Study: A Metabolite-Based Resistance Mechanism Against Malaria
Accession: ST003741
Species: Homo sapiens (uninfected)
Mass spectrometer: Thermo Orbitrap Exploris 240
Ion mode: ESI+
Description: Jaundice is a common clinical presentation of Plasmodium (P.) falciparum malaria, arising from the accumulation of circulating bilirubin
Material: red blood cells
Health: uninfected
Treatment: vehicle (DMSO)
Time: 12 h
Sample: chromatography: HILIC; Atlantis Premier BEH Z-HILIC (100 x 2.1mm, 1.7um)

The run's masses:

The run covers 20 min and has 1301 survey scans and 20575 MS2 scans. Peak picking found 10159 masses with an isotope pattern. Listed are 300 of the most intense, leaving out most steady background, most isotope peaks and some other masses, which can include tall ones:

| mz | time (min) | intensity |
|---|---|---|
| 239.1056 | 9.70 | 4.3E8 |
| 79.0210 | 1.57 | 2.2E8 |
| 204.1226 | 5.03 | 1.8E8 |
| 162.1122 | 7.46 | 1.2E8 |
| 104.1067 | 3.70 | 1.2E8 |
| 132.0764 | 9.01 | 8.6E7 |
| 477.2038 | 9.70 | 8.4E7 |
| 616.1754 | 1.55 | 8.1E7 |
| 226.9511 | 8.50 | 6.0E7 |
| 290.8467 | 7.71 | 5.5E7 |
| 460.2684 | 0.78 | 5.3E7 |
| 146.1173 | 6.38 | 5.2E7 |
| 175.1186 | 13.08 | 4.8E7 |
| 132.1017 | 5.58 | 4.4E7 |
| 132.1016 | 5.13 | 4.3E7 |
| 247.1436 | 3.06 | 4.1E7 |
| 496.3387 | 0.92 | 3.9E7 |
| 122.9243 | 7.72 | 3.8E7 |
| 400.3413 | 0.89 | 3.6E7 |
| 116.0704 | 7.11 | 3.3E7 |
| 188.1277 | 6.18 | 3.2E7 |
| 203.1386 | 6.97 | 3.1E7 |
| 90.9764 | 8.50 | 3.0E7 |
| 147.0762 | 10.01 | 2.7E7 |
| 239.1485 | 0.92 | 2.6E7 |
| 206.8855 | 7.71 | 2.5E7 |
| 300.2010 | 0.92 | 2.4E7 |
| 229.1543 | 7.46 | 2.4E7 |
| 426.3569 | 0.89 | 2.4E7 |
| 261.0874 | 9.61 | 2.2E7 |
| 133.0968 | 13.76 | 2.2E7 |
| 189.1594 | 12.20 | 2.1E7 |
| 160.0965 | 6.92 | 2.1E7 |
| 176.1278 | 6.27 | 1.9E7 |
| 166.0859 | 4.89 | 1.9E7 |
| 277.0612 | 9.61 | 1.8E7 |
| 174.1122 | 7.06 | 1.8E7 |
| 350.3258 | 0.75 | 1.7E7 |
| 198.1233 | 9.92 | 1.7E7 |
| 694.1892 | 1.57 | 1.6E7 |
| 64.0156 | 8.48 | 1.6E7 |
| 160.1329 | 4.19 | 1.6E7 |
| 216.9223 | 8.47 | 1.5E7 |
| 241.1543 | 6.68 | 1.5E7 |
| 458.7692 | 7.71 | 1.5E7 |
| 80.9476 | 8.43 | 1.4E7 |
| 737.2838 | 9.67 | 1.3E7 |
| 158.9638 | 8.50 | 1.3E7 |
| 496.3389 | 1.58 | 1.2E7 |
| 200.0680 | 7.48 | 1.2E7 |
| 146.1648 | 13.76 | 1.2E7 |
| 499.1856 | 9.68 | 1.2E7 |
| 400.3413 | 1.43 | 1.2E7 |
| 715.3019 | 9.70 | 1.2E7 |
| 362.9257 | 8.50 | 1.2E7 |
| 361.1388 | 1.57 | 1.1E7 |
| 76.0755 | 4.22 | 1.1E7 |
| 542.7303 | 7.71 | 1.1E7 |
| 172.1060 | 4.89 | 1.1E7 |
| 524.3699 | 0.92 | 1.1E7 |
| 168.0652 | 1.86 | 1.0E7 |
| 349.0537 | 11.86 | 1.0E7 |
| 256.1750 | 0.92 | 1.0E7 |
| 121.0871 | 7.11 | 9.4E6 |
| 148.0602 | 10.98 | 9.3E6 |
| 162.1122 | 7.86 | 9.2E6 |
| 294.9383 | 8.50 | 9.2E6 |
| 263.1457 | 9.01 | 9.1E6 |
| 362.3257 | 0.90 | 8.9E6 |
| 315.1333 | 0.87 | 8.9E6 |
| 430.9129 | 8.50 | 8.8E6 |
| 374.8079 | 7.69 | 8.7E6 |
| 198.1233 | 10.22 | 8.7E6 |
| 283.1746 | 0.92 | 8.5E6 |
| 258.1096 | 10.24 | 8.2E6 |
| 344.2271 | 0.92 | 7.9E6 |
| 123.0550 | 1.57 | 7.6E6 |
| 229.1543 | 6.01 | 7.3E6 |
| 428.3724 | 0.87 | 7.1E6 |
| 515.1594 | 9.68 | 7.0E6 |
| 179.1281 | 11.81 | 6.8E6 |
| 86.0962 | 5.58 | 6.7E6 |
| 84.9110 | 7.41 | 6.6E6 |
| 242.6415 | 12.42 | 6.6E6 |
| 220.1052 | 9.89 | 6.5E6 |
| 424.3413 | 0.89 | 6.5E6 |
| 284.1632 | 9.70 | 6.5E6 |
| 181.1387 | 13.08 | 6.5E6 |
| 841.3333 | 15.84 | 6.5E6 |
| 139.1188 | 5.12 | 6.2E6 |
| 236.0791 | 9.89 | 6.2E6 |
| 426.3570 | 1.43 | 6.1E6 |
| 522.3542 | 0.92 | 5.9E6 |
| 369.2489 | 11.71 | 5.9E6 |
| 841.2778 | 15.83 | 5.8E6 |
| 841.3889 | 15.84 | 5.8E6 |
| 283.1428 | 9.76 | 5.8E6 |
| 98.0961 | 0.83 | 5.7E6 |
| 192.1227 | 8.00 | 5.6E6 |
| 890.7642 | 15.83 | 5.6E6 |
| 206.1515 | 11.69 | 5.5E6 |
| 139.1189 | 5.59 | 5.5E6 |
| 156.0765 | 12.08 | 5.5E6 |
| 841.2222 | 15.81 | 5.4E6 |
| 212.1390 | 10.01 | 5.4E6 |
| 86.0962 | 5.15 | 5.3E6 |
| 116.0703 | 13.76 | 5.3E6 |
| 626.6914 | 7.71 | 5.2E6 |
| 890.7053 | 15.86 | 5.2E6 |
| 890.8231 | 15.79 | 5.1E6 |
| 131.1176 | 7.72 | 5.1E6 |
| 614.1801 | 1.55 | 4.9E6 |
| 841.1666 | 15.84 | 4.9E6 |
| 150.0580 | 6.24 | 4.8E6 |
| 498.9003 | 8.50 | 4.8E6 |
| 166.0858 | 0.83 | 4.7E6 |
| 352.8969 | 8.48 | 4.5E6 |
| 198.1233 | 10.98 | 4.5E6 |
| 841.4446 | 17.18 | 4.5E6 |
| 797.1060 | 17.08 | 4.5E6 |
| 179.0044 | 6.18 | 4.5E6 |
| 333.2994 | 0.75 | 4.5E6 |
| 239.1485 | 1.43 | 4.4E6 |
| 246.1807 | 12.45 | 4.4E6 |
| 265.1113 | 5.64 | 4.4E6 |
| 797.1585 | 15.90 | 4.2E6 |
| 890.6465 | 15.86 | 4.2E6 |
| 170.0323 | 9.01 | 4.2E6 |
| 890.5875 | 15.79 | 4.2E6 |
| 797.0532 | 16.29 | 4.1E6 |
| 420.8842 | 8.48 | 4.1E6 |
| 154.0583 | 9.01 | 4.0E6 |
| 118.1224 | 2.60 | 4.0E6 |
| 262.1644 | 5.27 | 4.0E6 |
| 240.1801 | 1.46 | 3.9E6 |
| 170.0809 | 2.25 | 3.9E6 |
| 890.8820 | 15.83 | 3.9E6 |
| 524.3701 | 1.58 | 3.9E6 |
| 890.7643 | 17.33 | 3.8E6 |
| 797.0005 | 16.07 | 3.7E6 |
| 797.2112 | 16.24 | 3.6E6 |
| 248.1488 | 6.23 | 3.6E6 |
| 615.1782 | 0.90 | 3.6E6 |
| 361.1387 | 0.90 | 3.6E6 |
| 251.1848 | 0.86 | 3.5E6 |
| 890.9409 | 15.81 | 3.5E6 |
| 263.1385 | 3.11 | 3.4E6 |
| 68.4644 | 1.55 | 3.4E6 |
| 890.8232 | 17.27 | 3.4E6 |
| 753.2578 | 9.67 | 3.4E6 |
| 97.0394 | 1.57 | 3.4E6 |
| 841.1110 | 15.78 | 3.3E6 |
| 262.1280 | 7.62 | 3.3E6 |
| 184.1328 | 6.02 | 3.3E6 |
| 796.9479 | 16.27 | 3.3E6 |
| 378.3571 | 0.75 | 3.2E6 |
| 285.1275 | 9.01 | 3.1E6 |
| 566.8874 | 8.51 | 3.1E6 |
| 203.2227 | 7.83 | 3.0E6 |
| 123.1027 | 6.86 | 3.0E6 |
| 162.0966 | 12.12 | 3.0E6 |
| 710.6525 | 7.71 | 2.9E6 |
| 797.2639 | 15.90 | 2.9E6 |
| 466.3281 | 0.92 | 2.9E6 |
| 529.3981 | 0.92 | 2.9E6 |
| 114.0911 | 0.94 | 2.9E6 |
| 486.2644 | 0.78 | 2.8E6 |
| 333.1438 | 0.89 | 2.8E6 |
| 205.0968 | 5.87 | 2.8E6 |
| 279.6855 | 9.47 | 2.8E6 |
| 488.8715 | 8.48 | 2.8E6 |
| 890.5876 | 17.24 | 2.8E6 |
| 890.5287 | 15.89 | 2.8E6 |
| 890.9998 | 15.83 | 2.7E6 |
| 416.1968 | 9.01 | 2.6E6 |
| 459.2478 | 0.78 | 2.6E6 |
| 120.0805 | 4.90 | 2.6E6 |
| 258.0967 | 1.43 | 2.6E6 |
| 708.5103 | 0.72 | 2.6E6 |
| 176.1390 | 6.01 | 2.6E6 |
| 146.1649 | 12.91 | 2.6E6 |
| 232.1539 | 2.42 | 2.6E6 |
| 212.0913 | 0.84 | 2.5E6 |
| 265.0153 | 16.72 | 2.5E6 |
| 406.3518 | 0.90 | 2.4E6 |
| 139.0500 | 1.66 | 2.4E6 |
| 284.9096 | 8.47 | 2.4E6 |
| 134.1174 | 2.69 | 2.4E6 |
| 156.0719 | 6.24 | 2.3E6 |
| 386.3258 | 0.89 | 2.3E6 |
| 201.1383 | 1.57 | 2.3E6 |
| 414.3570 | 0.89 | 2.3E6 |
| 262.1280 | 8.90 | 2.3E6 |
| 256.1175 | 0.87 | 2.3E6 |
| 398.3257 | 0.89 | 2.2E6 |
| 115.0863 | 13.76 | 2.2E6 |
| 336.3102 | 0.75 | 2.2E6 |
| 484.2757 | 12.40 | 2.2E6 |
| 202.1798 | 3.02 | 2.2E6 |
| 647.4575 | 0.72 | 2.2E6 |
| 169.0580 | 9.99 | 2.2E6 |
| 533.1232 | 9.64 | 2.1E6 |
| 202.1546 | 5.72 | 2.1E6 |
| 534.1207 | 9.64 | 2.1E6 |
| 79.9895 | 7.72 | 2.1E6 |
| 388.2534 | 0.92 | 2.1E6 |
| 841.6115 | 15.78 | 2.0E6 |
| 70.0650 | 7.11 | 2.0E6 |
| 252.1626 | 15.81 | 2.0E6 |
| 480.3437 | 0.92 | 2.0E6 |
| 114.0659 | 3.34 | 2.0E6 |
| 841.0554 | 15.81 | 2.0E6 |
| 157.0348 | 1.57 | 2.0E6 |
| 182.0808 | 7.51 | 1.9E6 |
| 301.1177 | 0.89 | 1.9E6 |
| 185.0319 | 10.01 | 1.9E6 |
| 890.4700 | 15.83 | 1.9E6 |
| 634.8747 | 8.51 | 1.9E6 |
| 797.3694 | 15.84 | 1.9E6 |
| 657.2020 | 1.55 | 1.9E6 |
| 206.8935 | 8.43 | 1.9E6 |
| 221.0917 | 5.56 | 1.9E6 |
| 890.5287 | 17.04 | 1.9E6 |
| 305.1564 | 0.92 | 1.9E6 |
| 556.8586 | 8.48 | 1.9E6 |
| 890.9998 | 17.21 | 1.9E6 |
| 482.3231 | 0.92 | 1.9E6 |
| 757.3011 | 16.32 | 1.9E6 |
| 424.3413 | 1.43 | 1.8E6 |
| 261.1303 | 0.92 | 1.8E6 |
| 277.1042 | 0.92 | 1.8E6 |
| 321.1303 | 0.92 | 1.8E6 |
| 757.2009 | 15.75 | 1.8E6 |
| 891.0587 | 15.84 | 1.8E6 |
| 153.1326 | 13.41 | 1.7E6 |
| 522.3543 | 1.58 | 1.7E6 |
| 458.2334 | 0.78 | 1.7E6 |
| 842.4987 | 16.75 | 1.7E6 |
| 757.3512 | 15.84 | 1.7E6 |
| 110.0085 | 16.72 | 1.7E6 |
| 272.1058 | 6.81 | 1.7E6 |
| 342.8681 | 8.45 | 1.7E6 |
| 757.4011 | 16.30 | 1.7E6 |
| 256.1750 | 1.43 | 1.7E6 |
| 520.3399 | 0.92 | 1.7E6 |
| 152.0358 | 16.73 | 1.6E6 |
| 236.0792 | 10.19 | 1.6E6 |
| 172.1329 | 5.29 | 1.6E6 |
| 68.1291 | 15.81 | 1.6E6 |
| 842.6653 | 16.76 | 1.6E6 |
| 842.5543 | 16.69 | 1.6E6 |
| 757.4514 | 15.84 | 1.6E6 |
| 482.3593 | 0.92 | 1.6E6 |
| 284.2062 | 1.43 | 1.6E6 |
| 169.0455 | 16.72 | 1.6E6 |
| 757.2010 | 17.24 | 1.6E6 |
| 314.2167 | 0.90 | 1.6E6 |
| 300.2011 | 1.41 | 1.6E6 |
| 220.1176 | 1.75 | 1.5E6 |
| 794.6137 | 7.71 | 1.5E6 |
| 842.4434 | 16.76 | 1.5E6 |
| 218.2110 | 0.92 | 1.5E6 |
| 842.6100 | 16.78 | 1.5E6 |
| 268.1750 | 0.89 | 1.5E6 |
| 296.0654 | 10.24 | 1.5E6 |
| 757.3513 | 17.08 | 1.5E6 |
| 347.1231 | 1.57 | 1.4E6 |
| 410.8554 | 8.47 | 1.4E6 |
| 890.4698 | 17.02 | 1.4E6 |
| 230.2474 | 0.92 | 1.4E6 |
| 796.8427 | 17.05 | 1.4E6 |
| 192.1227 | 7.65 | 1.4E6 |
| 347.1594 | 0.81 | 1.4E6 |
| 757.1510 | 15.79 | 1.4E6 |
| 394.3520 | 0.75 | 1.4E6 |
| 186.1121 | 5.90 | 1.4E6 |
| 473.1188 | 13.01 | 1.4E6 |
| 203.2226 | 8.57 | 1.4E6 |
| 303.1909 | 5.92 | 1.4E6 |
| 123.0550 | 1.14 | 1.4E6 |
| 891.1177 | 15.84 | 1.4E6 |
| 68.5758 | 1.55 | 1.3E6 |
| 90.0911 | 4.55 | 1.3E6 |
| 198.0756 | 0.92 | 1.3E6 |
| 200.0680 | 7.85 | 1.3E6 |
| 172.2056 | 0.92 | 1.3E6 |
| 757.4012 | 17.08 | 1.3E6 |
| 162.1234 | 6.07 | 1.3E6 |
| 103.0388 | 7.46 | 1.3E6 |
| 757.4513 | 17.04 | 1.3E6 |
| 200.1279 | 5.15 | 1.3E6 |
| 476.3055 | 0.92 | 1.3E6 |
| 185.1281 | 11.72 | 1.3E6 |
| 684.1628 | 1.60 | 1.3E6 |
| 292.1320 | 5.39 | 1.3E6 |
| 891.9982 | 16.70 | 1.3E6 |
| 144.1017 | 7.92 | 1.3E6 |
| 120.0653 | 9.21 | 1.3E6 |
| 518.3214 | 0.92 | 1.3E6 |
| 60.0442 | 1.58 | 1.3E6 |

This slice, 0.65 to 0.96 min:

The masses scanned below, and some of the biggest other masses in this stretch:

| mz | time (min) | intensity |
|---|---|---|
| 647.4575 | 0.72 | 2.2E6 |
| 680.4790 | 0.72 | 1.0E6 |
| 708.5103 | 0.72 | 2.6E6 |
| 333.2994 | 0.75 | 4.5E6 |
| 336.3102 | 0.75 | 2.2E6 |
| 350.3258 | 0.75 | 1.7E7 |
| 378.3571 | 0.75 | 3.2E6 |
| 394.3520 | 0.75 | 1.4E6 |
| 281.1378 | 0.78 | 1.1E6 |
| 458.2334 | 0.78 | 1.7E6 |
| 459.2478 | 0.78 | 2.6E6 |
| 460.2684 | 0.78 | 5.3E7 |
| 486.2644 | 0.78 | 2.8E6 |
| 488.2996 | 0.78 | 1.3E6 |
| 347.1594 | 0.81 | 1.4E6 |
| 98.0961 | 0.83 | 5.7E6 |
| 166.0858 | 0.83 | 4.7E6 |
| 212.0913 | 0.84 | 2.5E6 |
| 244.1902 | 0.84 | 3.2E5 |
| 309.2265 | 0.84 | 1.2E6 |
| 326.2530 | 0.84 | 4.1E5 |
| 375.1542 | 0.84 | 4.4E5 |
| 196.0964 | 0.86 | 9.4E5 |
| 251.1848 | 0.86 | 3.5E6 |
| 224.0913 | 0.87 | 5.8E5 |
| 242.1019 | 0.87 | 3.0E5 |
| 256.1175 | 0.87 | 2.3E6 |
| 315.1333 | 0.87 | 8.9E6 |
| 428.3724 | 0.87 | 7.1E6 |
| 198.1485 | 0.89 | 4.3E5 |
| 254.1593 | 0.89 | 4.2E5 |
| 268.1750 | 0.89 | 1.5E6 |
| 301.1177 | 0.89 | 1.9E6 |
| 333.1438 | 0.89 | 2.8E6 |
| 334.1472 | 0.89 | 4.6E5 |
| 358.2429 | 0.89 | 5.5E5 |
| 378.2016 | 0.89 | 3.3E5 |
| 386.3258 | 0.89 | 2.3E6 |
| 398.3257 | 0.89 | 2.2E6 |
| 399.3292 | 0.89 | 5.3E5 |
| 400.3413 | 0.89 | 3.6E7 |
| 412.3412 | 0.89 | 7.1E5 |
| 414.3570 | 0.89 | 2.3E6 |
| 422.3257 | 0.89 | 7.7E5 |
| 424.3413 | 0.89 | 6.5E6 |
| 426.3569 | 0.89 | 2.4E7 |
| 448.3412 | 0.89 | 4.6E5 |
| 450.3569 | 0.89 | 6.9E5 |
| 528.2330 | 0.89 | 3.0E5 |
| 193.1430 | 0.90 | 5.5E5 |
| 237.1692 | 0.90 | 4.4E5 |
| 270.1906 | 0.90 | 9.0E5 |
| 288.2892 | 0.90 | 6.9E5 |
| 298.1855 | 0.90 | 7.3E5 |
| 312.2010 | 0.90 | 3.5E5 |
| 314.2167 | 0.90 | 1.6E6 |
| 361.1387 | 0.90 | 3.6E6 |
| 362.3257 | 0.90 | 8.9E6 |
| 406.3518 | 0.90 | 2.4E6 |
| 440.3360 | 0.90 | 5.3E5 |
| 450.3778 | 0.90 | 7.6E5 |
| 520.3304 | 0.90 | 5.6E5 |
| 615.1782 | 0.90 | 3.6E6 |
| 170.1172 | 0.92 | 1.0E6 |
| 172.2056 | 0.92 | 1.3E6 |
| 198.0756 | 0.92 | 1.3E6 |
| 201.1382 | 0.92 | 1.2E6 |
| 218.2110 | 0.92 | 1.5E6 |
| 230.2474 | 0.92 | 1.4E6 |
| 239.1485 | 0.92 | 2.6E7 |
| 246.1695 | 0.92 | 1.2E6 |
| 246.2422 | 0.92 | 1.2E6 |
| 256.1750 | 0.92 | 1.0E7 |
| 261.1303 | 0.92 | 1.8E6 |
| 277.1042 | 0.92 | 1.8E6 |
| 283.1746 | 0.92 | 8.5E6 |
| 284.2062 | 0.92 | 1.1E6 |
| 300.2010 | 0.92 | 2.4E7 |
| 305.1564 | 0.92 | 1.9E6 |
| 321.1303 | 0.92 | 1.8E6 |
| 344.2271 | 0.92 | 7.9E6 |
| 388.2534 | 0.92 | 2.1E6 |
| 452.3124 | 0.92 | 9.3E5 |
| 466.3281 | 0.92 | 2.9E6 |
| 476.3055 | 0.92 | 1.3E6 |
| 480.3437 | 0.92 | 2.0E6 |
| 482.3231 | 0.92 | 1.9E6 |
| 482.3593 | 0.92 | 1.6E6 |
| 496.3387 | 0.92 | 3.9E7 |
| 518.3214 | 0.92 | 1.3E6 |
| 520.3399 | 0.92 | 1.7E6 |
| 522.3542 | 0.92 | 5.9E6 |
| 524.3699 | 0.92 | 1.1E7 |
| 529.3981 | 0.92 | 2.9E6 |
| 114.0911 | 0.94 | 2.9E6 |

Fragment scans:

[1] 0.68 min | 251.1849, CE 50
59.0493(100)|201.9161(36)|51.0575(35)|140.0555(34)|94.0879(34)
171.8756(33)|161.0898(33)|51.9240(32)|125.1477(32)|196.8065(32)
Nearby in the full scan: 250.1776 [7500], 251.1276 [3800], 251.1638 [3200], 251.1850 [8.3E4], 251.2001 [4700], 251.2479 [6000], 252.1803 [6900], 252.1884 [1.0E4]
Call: Best ion formula, uncertain: C12H27O5+. A better scan would help confirm this. Much of the strong signal is not assigned to this ion.

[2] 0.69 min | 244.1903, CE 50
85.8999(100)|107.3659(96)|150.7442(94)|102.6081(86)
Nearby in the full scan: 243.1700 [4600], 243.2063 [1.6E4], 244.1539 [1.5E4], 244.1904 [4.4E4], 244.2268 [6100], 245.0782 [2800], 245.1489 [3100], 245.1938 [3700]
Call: Ion formula C13H26NO3+; adduct and structure open. A better scan would help confirm this. Much of the strong signal is not assigned to this ion.

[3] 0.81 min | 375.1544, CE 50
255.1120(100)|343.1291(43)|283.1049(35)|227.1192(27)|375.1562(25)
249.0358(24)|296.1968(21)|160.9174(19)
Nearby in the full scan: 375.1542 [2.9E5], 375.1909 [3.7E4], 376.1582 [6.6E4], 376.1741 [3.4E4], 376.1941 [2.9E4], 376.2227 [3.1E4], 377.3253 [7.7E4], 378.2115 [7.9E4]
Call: Ion C19H23N2O6+, likely [M+H]+ of C19H22N2O6; structure open.
Peak formulas, by exact mass: 375.1562 = C19H23N2O6+ precursor | 343.1291 = C18H19N2O5+ loss of CH4O | 283.1049 = C13H17NO6+• | 255.1120 = C15H15N2O2+

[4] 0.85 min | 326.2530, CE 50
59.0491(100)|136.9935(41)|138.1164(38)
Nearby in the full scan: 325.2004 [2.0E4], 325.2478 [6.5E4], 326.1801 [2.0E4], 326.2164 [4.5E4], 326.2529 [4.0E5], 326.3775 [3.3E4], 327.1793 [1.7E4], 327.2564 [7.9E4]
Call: Ion formula C15H36NO6+; adduct and structure open. This ion alone may not settle the call.
Peak formulas, by exact mass: 59.0491 = C3H7O+

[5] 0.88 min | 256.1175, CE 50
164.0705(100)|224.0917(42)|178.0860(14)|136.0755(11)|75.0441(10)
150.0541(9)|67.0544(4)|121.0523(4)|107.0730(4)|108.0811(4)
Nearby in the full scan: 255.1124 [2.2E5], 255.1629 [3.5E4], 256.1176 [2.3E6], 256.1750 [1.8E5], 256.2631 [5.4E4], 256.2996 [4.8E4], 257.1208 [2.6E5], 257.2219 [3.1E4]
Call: Ion formula C12H18NO5+; adduct and structure open.
Peak formulas, by exact mass: 224.0917 = C11H14NO4+ loss of CH4O | 178.0860 = C10H12NO2+ loss of C2H6O3 | 164.0705 = C9H10NO2+ loss of C3H8O3 | 150.0541 = C8H8NO2+ | 136.0755 = C8H10NO+ | 108.0811 = C7H10N+ | 75.0441 = C3H7O2+ | 67.0544 = C5H7+

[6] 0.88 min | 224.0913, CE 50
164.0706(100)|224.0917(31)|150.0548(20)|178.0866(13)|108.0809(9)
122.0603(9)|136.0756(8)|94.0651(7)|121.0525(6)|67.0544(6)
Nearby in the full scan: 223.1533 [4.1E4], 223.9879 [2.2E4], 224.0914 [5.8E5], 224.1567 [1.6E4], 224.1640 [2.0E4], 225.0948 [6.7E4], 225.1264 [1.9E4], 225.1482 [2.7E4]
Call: Comes out with scan 5, whose fragments include this mass, so it may be a piece broken off in the ion source. Without that clue: Ion formula C11H14NO4+; adduct and structure open.
Peak formulas, by exact mass: 224.0917 = C11H14NO4+ precursor | 178.0866 = C10H12NO2+ loss of CH2O2 | 164.0706 = C9H10NO2+ loss of C2H4O2 | 150.0548 = C8H8NO2+ loss of C3H6O2 | 136.0756 = C8H10NO+ loss of C3H4O3 | 122.0603 = C7H8NO+ | 108.0809 = C7H10N+ | 94.0651 = C6H8N+ | 67.0544 = C5H7+

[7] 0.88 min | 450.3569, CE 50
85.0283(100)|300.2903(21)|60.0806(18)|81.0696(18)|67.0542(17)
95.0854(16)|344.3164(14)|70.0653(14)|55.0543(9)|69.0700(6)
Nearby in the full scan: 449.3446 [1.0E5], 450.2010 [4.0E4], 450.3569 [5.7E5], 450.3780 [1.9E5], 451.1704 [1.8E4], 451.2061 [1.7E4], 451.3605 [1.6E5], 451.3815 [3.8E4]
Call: Ion formula C27H48NO4+; adduct and structure open.
Peak formulas, by exact mass: 344.3164 = C20H42NO3+ | 300.2903 = C18H38NO2+ | 95.0854 = C7H11+ | 85.0283 = C4H5O2+ | 81.0696 = C6H9+ | 70.0653 = C4H8N+ | 69.0700 = C5H9+ | 67.0542 = C5H7+ | 60.0806 = C3H10N+ | 55.0543 = C4H7+

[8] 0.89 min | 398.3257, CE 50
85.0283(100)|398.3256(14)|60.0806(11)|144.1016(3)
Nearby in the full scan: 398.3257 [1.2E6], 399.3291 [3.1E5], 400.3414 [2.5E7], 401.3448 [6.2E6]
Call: Fragments are those of a acylcarnitine. Mass fits CAR 16:1, C23H43NO4, as [M+H]+.
Peak formulas, by exact mass: 398.3256 = C23H44NO4+ precursor | 85.0283 = C4H5O2+ | 60.0806 = C3H10N+

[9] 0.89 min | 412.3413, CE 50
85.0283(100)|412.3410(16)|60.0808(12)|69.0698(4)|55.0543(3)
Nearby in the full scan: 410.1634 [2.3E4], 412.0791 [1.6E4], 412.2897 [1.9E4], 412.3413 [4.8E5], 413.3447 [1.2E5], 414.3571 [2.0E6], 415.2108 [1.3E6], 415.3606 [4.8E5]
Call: [M+H]+ of CAR 17:1, C24H45NO4 (rule-based lipid annotation).
Peak formulas, by exact mass: 412.3410 = C24H46NO4+ precursor | 85.0283 = C4H5O2+ | 69.0698 = C5H9+ | 60.0808 = C3H10N+

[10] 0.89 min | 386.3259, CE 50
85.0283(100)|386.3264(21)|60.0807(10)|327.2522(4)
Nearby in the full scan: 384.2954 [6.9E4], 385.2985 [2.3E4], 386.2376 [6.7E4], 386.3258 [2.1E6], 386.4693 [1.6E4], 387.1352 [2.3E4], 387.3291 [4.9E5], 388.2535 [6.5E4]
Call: Lipid: CAR 15:0 (C22H43NO4, [M+H]+).
Peak formulas, by exact mass: 386.3264 = C22H44NO4+ precursor | 85.0283 = C4H5O2+ | 60.0807 = C3H10N+

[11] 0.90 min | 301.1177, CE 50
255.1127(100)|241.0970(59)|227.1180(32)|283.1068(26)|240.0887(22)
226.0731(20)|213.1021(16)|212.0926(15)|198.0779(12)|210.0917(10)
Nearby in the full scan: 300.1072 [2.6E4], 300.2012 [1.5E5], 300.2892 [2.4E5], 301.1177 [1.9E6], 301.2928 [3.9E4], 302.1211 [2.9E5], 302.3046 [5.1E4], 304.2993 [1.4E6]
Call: Ion formula C16H17N2O4+; adduct and structure open.
Peak formulas, by exact mass: 283.1068 = C16H15N2O3+ loss of H2O | 255.1127 = C15H15N2O2+ loss of CH2O2 | 241.0970 = C14H13N2O2+ loss of C2H4O2 | 240.0887 = C14H12N2O2+• | 227.1180 = C14H15N2O+ loss of C2H2O3 | 226.0731 = C13H10N2O2+• | 213.1021 = C13H13N2O+ loss of C3H4O3 | 210.0917 = C14H12NO+ loss of C2H5NO3 | 198.0779 = C12H10N2O+•

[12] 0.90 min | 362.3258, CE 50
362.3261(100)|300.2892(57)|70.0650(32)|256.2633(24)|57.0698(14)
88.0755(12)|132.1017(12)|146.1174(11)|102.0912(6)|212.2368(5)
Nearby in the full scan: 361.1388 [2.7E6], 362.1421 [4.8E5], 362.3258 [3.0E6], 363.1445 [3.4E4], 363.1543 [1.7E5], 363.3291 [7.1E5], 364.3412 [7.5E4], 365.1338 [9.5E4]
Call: Ion formula C20H44NO4+; adduct and structure open.
Peak formulas, by exact mass: 362.3261 = C20H44NO4+ precursor | 300.2892 = C18H38NO2+ loss of C2H6O2 | 256.2633 = C16H34NO+ | 212.2368 = C14H30N+ | 146.1174 = C7H16NO2+ | 132.1017 = C6H14NO2+ | 102.0912 = C5H12NO+ | 88.0755 = C4H10NO+ | 70.0650 = C4H8N+ | 57.0698 = C4H9+

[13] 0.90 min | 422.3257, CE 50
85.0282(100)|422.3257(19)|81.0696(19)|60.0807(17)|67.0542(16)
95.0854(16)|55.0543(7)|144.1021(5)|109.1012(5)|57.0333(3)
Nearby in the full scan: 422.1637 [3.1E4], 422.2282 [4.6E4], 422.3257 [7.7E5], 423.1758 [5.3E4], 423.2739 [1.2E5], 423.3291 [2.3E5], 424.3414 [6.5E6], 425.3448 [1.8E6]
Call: Ion formula C25H44NO4+; adduct and structure open.
Peak formulas, by exact mass: 422.3257 = C25H44NO4+ precursor | 144.1021 = C7H14NO2+ | 109.1012 = C8H13+ | 95.0854 = C7H11+ | 85.0282 = C4H5O2+ | 81.0696 = C6H9+ | 67.0542 = C5H7+ | 60.0807 = C3H10N+ | 55.0543 = C4H7+

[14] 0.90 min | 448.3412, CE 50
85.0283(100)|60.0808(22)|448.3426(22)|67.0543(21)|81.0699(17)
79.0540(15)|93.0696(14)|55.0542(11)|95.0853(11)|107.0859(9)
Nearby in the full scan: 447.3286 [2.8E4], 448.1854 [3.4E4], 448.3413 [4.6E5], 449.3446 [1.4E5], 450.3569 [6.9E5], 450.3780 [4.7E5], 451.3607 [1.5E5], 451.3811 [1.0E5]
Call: Ion formula C27H46NO4+; adduct and structure open.
Peak formulas, by exact mass: 448.3426 = C27H46NO4+ precursor | 107.0859 = C8H11+ | 95.0853 = C7H11+ | 93.0696 = C7H9+ | 85.0283 = C4H5O2+ | 81.0699 = C6H9+ | 79.0540 = C6H7+ | 67.0543 = C5H7+ | 60.0808 = C3H10N+ | 55.0542 = C4H7+

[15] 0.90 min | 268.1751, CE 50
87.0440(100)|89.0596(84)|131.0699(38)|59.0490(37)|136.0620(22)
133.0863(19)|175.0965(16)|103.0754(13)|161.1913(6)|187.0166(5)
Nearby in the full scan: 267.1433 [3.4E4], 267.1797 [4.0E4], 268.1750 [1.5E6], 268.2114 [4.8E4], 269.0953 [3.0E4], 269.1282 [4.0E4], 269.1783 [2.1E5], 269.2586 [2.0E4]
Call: Ion C11H26NO6+, likely [M+NH4]+ of C11H22O6; structure open.
Structure candidates for C11H22O6 [M+NH4]+, most likely first: 0.33 COCCOCCOCCOCCOCC=O | 0.06 methyl 3-[2-[2-(2-methoxyethoxy)ethoxy]ethoxy]propanoate, COCCOCCOCCOCCC(=O)OC | 0.61 something else
Peak formulas, by exact mass: 175.0965 = C8H15O4+ | 133.0863 = C6H13O3+ | 131.0699 = C6H11O3+ | 103.0754 = C5H11O2+ | 89.0596 = C4H9O2+ | 87.0440 = C4H7O2+ | 59.0490 = C3H7O+

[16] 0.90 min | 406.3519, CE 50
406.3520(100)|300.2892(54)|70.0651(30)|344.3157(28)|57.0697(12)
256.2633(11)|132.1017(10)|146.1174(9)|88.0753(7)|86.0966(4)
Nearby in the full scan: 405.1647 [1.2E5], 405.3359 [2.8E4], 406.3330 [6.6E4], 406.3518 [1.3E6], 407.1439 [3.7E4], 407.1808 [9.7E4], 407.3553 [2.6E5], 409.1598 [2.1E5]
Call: [M+H]+ of C22H47NO5; a weak lead is CCCCCCCCCCCCN(CCOCCO)CCOCCOCCO or something close to it.
Peak formulas, by exact mass: 406.3520 = C22H48NO5+ precursor | 344.3157 = C20H42NO3+ loss of C2H6O2 | 300.2892 = C18H38NO2+ | 256.2633 = C16H34NO+ | 146.1174 = C7H16NO2+ | 132.1017 = C6H14NO2+ | 88.0753 = C4H10NO+ | 86.0966 = C5H12N+ | 70.0651 = C4H8N+ | 57.0697 = C4H9+

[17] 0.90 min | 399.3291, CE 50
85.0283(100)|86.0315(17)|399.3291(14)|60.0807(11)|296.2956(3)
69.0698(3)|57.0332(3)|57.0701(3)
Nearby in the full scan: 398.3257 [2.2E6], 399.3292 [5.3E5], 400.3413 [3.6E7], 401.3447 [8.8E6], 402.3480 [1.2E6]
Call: Ion formula C23H44NO4+; adduct and structure open. What was isolated is the M+1 isotope of that ion.

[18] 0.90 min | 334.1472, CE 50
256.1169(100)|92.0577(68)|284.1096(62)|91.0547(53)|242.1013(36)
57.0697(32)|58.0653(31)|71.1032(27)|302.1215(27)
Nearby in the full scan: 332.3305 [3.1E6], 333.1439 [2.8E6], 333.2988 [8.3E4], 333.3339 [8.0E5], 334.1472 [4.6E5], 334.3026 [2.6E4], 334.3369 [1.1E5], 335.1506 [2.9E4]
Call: Best ion formula, uncertain: C17H21N2O5+. What was isolated is the M+1 isotope of that ion.

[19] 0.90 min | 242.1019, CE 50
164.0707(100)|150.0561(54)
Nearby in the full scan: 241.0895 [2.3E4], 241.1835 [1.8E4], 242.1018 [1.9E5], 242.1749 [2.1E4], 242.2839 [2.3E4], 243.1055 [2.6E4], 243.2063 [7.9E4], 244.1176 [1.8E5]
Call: Ion formula C11H16NO5+; adduct and structure open.
Peak formulas, by exact mass: 164.0707 = C9H10NO2+ loss of C2H6O3

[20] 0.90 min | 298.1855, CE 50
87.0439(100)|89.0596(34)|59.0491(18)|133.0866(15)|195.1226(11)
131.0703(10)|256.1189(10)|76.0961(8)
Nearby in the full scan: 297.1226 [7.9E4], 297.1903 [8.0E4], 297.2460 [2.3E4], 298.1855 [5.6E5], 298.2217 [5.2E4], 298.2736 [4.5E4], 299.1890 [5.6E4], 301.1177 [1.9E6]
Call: Ion C12H28NO7+, likely [M+NH4]+ of C12H24O7; structure open.
Structure candidates for C12H24O7 [M+NH4]+, most likely first: 0.18 O=CCOCCOCCOCCOCCOCCO | 0.06 1,4,7,10,13,16-hexaoxacyclooctadecan-2-ol, OC1COCCOCCOCCOCCOCCO1 | 0.76 something else
Peak formulas, by exact mass: 195.1226 = C8H19O5+ | 133.0866 = C6H13O3+ | 131.0703 = C6H11O3+ | 89.0596 = C4H9O2+ | 87.0439 = C4H7O2+ | 59.0491 = C3H7O+

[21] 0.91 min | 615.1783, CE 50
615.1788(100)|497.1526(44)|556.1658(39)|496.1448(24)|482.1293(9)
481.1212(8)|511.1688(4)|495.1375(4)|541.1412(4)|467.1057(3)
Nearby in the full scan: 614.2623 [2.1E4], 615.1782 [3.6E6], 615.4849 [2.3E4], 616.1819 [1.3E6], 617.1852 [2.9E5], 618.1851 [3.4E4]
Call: Tentative formulas, best first: C27H32N2NaO13+, score 0.63. If right, neutral C27H32N2O13, [M+Na]+. Assuming C27H32N2NaO13+: fragments: 541.1412 C24H26N2NaO11+, 511.1688 C24H28N2NaO9+, 497.1526 C23H26N2NaO9+, 496.1448 C22H26NO12+, 495.1375 C23H24N2NaO9+, 482.1293 C21H24NO12+, 481.1212 C22H22N2NaO9+, 467.1057 C21H20N2NaO9+. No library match.

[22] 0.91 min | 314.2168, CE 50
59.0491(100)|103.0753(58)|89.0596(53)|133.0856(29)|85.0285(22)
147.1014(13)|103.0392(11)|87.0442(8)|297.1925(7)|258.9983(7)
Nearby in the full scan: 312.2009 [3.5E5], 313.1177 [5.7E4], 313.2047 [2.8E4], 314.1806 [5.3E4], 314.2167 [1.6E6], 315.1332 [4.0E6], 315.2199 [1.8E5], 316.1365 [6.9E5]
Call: Ion C13H32NO7+, likely [M+NH4]+ of C13H28O7; structure open. Likely class: Organooxygen compounds.
Structure candidates for C13H28O7 [M+NH4]+, most likely first: 0.43 hexaethylene glycol monomethyl ether, COCCOCCOCCOCCOCCOCCO | 0.05 COCCOCCOCCOCCOCC(OC)OC (in silico) | 0.52 something else
Peak formulas, by exact mass: 147.1014 = C7H15O3+ | 133.0856 = C6H13O3+ | 103.0753 = C5H11O2+ | 103.0392 = C4H7O3+ | 89.0596 = C4H9O2+ | 87.0442 = C4H7O2+ | 85.0285 = C4H5O2+ | 59.0491 = C3H7O+

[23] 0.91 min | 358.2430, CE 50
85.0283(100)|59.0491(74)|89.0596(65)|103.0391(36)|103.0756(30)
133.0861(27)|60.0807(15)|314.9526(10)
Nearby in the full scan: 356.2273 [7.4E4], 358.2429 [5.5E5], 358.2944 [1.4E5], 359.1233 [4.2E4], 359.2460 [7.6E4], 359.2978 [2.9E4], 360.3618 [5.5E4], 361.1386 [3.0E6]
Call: [M+NH4]+ of C15H32O8; best candidate, uncertain: COCCOCCOCCOCCOCCOCCOCCO. Likely class: Organooxygen compounds.
Structure candidates for C15H32O8 [M+NH4]+, most likely first: 0.64 COCCOCCOCCOCCOCCOCCOCCO | 0.36 something else
Peak formulas, by exact mass: 133.0861 = C6H13O3+ | 103.0756 = C5H11O2+ | 103.0391 = C4H7O3+ | 89.0596 = C4H9O2+ | 85.0283 = C4H5O2+ | 59.0491 = C3H7O+

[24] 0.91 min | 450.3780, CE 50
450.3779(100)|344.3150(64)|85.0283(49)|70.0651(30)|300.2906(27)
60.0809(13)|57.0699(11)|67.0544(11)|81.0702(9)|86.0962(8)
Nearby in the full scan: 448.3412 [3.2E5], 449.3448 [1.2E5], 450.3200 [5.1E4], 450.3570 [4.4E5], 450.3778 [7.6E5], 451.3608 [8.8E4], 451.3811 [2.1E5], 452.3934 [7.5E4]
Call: Best ion formula, uncertain: C24H52NO6+.
Peak formulas, by exact mass: 450.3779 = C24H52NO6+ precursor | 344.3150 = C20H42NO3+ | 86.0962 = C5H12N+ | 85.0283 = C4H5O2+ | 81.0702 = C6H9+ | 70.0651 = C4H8N+ | 67.0544 = C5H7+ | 60.0809 = C3H10N+ | 57.0699 = C4H9+

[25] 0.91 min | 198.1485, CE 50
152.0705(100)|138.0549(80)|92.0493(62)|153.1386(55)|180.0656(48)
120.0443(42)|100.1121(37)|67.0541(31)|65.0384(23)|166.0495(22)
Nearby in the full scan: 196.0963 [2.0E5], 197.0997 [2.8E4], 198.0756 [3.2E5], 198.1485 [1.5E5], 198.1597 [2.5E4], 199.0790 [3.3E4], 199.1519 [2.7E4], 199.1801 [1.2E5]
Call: Best ion formula, uncertain: C11H20NO2+. A better scan would help confirm this. Much of the strong signal is not assigned to this ion. The spectrum may be mixed.

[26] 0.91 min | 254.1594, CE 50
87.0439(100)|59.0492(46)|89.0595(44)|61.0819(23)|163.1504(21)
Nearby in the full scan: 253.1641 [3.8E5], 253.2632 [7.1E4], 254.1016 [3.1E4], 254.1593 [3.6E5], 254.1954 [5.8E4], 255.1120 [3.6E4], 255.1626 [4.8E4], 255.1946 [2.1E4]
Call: Ion formula C10H24NO6+; adduct and structure open.
Peak formulas, by exact mass: 89.0595 = C4H9O2+ | 87.0439 = C4H7O2+ | 59.0492 = C3H7O+

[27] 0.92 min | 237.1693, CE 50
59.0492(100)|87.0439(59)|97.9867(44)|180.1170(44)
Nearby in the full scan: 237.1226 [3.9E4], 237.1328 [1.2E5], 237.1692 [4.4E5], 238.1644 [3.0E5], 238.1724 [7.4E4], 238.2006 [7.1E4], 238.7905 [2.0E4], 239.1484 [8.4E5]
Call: Best ion formula, uncertain: C11H25O5+.
Peak formulas, by exact mass: 87.0439 = C4H7O2+ | 59.0492 = C3H7O+

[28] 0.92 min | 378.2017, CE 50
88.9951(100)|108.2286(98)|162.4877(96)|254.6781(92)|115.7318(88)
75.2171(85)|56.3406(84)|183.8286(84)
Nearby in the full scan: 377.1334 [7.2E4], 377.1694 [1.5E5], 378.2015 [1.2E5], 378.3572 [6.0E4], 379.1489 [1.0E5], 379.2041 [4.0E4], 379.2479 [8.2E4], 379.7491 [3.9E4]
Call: Best ion formula, uncertain: C19H28N3O5+. This ion alone may not settle the call. Much of the strong signal is not assigned to this ion.

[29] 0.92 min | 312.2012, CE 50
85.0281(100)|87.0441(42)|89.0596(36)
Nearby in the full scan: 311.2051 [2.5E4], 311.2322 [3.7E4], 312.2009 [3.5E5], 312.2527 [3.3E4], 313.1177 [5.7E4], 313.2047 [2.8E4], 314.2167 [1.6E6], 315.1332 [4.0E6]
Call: Best ion formula, uncertain: C13H30NO7+. A better scan would help confirm this.
Peak formulas, by exact mass: 89.0596 = C4H9O2+ | 87.0441 = C4H7O2+ | 85.0281 = C4H5O2+

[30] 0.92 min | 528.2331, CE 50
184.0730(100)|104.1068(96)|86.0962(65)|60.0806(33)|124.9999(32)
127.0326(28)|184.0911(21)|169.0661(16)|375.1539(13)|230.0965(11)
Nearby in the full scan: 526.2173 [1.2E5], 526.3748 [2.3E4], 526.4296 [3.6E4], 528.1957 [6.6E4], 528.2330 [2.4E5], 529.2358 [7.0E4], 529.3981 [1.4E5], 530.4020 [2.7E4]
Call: Low-mass fragments fit 104.1068 C5H14NO+, 86.0962 C5H12N+, 60.0806 C3H10N+. No confident formula. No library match.

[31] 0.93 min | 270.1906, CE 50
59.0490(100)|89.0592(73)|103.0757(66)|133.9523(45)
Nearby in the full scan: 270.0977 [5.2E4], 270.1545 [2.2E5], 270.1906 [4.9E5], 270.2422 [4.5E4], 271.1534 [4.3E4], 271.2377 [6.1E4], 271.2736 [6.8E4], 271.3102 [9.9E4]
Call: [M+NH4]+ of C11H24O6, probably 2,5,8,11,14-Pentaoxahexadecan-16-ol, COCCOCCOCCOCCOCCO. Likely class: Organooxygen compounds.
Structure candidates for C11H24O6 [M+NH4]+, most likely first: 0.90 2,5,8,11,14-Pentaoxahexadecan-16-ol, COCCOCCOCCOCCOCCO | 0.10 something else
Peak formulas, by exact mass: 103.0757 = C5H11O2+ (piece *CCOCCOC) | 89.0592 = C4H9O2+ | 59.0490 = C3H7O+

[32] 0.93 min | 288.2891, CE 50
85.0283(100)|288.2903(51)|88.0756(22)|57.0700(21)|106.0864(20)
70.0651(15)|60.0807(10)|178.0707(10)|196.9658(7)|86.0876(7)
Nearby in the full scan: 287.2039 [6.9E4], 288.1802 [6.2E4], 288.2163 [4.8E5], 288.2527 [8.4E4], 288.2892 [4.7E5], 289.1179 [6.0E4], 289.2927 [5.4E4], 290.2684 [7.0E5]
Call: Ion formula C17H38NO2+; adduct and structure open. The spectrum may be mixed.

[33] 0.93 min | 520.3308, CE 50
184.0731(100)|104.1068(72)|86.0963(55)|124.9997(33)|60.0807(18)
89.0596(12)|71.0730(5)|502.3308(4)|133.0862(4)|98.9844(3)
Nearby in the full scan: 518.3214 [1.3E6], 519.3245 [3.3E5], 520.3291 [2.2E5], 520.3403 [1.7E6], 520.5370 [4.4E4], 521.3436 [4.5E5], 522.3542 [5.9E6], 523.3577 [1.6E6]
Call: Low-mass fragments fit 104.1068 C5H14NO+, 89.0596 C4H9O2+, 86.0963 C5H12N+, 60.0807 C3H10N+. No confident formula. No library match. The spectrum may be mixed.

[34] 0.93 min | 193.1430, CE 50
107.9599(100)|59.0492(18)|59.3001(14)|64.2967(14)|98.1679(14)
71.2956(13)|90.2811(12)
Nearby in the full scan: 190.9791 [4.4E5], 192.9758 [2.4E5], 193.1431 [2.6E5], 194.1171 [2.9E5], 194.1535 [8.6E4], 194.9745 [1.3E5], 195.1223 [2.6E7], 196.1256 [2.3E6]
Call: Ion formula C9H21O4+; adduct and structure open. A better scan would help confirm this. Much of the strong signal is not assigned to this ion.

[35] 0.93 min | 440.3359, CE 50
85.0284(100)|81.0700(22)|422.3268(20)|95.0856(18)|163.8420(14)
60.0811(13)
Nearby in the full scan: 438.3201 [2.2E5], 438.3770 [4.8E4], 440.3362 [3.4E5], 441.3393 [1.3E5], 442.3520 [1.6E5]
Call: Fragments are those of a acylcarnitine. Mass fits CAR 18:2;O, C25H45NO5, as [M+H]+. The places of the oxygens and of any double bond are not determined.
Peak formulas, by exact mass: 422.3268 = C25H44NO4+ loss of H2O | 95.0856 = C7H11+ | 85.0284 = C4H5O2+ | 81.0700 = C6H9+ | 60.0811 = C3H10N+

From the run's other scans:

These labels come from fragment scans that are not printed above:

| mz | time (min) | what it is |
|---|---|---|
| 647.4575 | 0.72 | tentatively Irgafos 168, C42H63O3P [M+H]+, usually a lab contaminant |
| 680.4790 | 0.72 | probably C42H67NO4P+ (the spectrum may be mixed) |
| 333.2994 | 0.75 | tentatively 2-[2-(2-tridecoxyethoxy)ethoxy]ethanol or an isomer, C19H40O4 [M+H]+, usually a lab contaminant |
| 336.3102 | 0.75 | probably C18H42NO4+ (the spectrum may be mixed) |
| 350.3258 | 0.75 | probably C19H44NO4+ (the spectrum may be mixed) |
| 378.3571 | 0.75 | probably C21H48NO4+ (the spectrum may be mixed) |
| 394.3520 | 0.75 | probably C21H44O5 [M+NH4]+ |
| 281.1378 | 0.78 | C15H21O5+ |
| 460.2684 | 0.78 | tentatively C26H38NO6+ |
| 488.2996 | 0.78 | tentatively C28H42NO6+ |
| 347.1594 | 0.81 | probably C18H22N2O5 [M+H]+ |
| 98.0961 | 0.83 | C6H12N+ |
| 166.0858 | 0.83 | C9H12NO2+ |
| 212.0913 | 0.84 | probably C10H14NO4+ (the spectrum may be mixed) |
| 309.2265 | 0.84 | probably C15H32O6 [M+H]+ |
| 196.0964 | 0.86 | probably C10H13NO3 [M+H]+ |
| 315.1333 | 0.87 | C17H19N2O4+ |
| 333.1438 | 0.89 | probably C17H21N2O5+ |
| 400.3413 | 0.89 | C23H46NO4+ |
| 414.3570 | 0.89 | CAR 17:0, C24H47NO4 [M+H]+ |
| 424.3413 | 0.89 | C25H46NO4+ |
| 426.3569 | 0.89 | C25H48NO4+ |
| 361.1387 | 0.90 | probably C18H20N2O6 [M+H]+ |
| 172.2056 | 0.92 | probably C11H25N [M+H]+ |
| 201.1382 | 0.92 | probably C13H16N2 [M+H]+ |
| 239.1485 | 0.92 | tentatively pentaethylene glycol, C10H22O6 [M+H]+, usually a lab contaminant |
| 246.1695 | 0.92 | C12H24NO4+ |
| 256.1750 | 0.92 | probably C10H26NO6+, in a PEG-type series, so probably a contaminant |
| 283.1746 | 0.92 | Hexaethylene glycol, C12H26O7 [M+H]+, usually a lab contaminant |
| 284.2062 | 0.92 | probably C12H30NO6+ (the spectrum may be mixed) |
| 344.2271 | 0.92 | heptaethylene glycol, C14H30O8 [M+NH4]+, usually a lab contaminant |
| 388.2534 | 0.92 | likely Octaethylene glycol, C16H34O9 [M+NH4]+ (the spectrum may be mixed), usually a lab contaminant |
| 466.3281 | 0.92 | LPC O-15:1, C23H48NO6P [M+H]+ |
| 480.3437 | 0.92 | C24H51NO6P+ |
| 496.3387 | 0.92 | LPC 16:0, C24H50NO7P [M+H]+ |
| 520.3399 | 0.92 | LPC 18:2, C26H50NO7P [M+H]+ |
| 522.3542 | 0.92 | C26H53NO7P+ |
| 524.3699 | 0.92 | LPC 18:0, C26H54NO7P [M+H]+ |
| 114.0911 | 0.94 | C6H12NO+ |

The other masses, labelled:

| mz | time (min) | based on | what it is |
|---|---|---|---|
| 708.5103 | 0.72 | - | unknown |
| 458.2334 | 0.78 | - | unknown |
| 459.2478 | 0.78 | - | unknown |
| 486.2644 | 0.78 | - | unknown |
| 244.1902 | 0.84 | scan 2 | probably C13H26NO3+ (the spectrum may be mixed) |
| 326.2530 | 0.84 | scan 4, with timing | probably [M+NH4]+ of the molecule that gives 309.2265 (C15H32O6) |
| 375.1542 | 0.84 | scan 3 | probably C19H22N2O6 [M+H]+ |
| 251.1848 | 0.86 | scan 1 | tentatively C12H27O5+ (the spectrum may be mixed) |
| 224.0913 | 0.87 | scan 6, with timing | C11H14NO4+, probably an in-source fragment of the molecule that gives 256.1175 (C12H18NO5+) |
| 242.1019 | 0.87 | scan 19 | C11H16NO5+ |
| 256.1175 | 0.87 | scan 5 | C12H18NO5+ |
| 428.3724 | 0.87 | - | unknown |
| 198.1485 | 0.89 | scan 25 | tentatively C11H20NO2+ (the spectrum may be mixed) |
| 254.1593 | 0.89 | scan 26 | C10H24NO6+ |
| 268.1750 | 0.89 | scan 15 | probably C11H22O6 [M+NH4]+ |
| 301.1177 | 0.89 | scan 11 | C16H17N2O4+ |
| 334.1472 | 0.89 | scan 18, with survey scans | probably an isotope peak of 333.1438 |
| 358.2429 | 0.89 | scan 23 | tentatively COCCOCCOCCOCCOCCOCCOCCO, C15H32O8 [M+NH4]+, usually a lab contaminant |
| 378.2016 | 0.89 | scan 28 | tentatively C19H28N3O5+ (the spectrum may be mixed) |
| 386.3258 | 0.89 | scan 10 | CAR 15:0, C22H43NO4 [M+H]+ |
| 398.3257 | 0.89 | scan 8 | CAR 16:1, C23H43NO4 [M+H]+ |
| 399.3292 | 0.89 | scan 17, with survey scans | probably an isotope peak of 398.3257 |
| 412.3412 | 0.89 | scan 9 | CAR 17:1, C24H45NO4 [M+H]+ |
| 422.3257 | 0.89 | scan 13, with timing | probably [M+H-H2O]+ of the molecule that gives 440.3360 (CAR 18:2;O) |
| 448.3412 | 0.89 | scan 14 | C27H46NO4+ |
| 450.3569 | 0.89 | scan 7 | C27H48NO4+ |
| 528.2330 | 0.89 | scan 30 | unknown |
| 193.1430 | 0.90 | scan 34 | probably C9H21O4+ (the spectrum may be mixed) |
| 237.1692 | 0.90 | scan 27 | tentatively C11H25O5+ |
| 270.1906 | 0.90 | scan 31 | likely 2,5,8,11,14-Pentaoxahexadecan-16-ol, C11H24O6 [M+NH4]+, usually a lab contaminant |
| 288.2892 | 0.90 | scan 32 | probably C17H38NO2+ (the spectrum may be mixed) |
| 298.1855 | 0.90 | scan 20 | probably C12H24O7 [M+NH4]+ |
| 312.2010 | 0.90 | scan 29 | tentatively C13H30NO7+ |
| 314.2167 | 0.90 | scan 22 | probably C13H28O7 [M+NH4]+ |
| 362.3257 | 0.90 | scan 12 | C20H44NO4+ |
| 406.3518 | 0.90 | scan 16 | tentatively CCCCCCCCCCCCN(CCOCCO)CCOCCOCCO or an isomer, C22H47NO5 [M+H]+, usually a lab contaminant |
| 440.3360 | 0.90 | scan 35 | CAR 18:2;O, C25H45NO5 [M+H]+ |
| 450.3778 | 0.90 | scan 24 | tentatively C24H52NO6+ |
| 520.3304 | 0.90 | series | likely a PEG-type polymer or detergent, in a series 44.026 Da apart in neutral mass |
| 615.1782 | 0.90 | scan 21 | unknown |
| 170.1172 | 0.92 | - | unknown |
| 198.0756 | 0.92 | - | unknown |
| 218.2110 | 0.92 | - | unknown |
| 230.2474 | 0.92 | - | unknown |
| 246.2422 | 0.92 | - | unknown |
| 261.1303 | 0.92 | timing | probably [M+Na]+ of the molecule that gives 239.1485 (tentatively pentaethylene glycol), usually a lab contaminant |
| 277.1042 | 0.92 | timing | probably [M+K]+ of the molecule that gives 239.1485 (tentatively pentaethylene glycol), usually a lab contaminant |
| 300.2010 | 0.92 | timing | probably [M+NH4]+ of the molecule that gives 283.1746 (Hexaethylene glycol), usually a lab contaminant |
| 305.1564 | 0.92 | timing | probably [M+Na]+ of the molecule that gives 283.1746 (Hexaethylene glycol), usually a lab contaminant |
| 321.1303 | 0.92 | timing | probably [M+K]+ of the molecule that gives 283.1746 (Hexaethylene glycol), usually a lab contaminant |
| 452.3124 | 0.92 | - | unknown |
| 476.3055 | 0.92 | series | likely a PEG-type polymer or detergent, in a series 44.026 Da apart in neutral mass |
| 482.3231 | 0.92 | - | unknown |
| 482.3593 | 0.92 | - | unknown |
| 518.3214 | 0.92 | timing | probably [M+Na]+ of the molecule that gives 496.3387 (LPC 16:0) |
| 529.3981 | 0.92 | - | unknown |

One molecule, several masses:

- At 0.84 min, 2 masses probably come from one molecule, C15H32O6: 309.2265 [M+H]+ and 326.2530 [M+NH4]+.
- At 0.90 min, 2 masses probably come from one molecule, CAR 18:2;O (C25H45NO5): 440.3360 [M+H]+ and 422.3257 [M+H-H2O]+.
- At 0.92 min, 2 masses probably come from one molecule, LPC 16:0 (C24H50NO7P): 496.3387 [M+H]+ and 518.3214 [M+Na]+.
- At 0.92 min, 4 masses probably come from one molecule, Hexaethylene glycol (C12H26O7), usually a lab contaminant: 283.1746 [M+H]+, 305.1564 [M+Na]+, 300.2010 [M+NH4]+ and 321.1303 [M+K]+.
- At 0.92 min, 3 masses probably come from one molecule, tentatively pentaethylene glycol (C10H22O6), usually a lab contaminant: 239.1485 [M+H]+, 261.1303 [M+Na]+ and 277.1042 [M+K]+.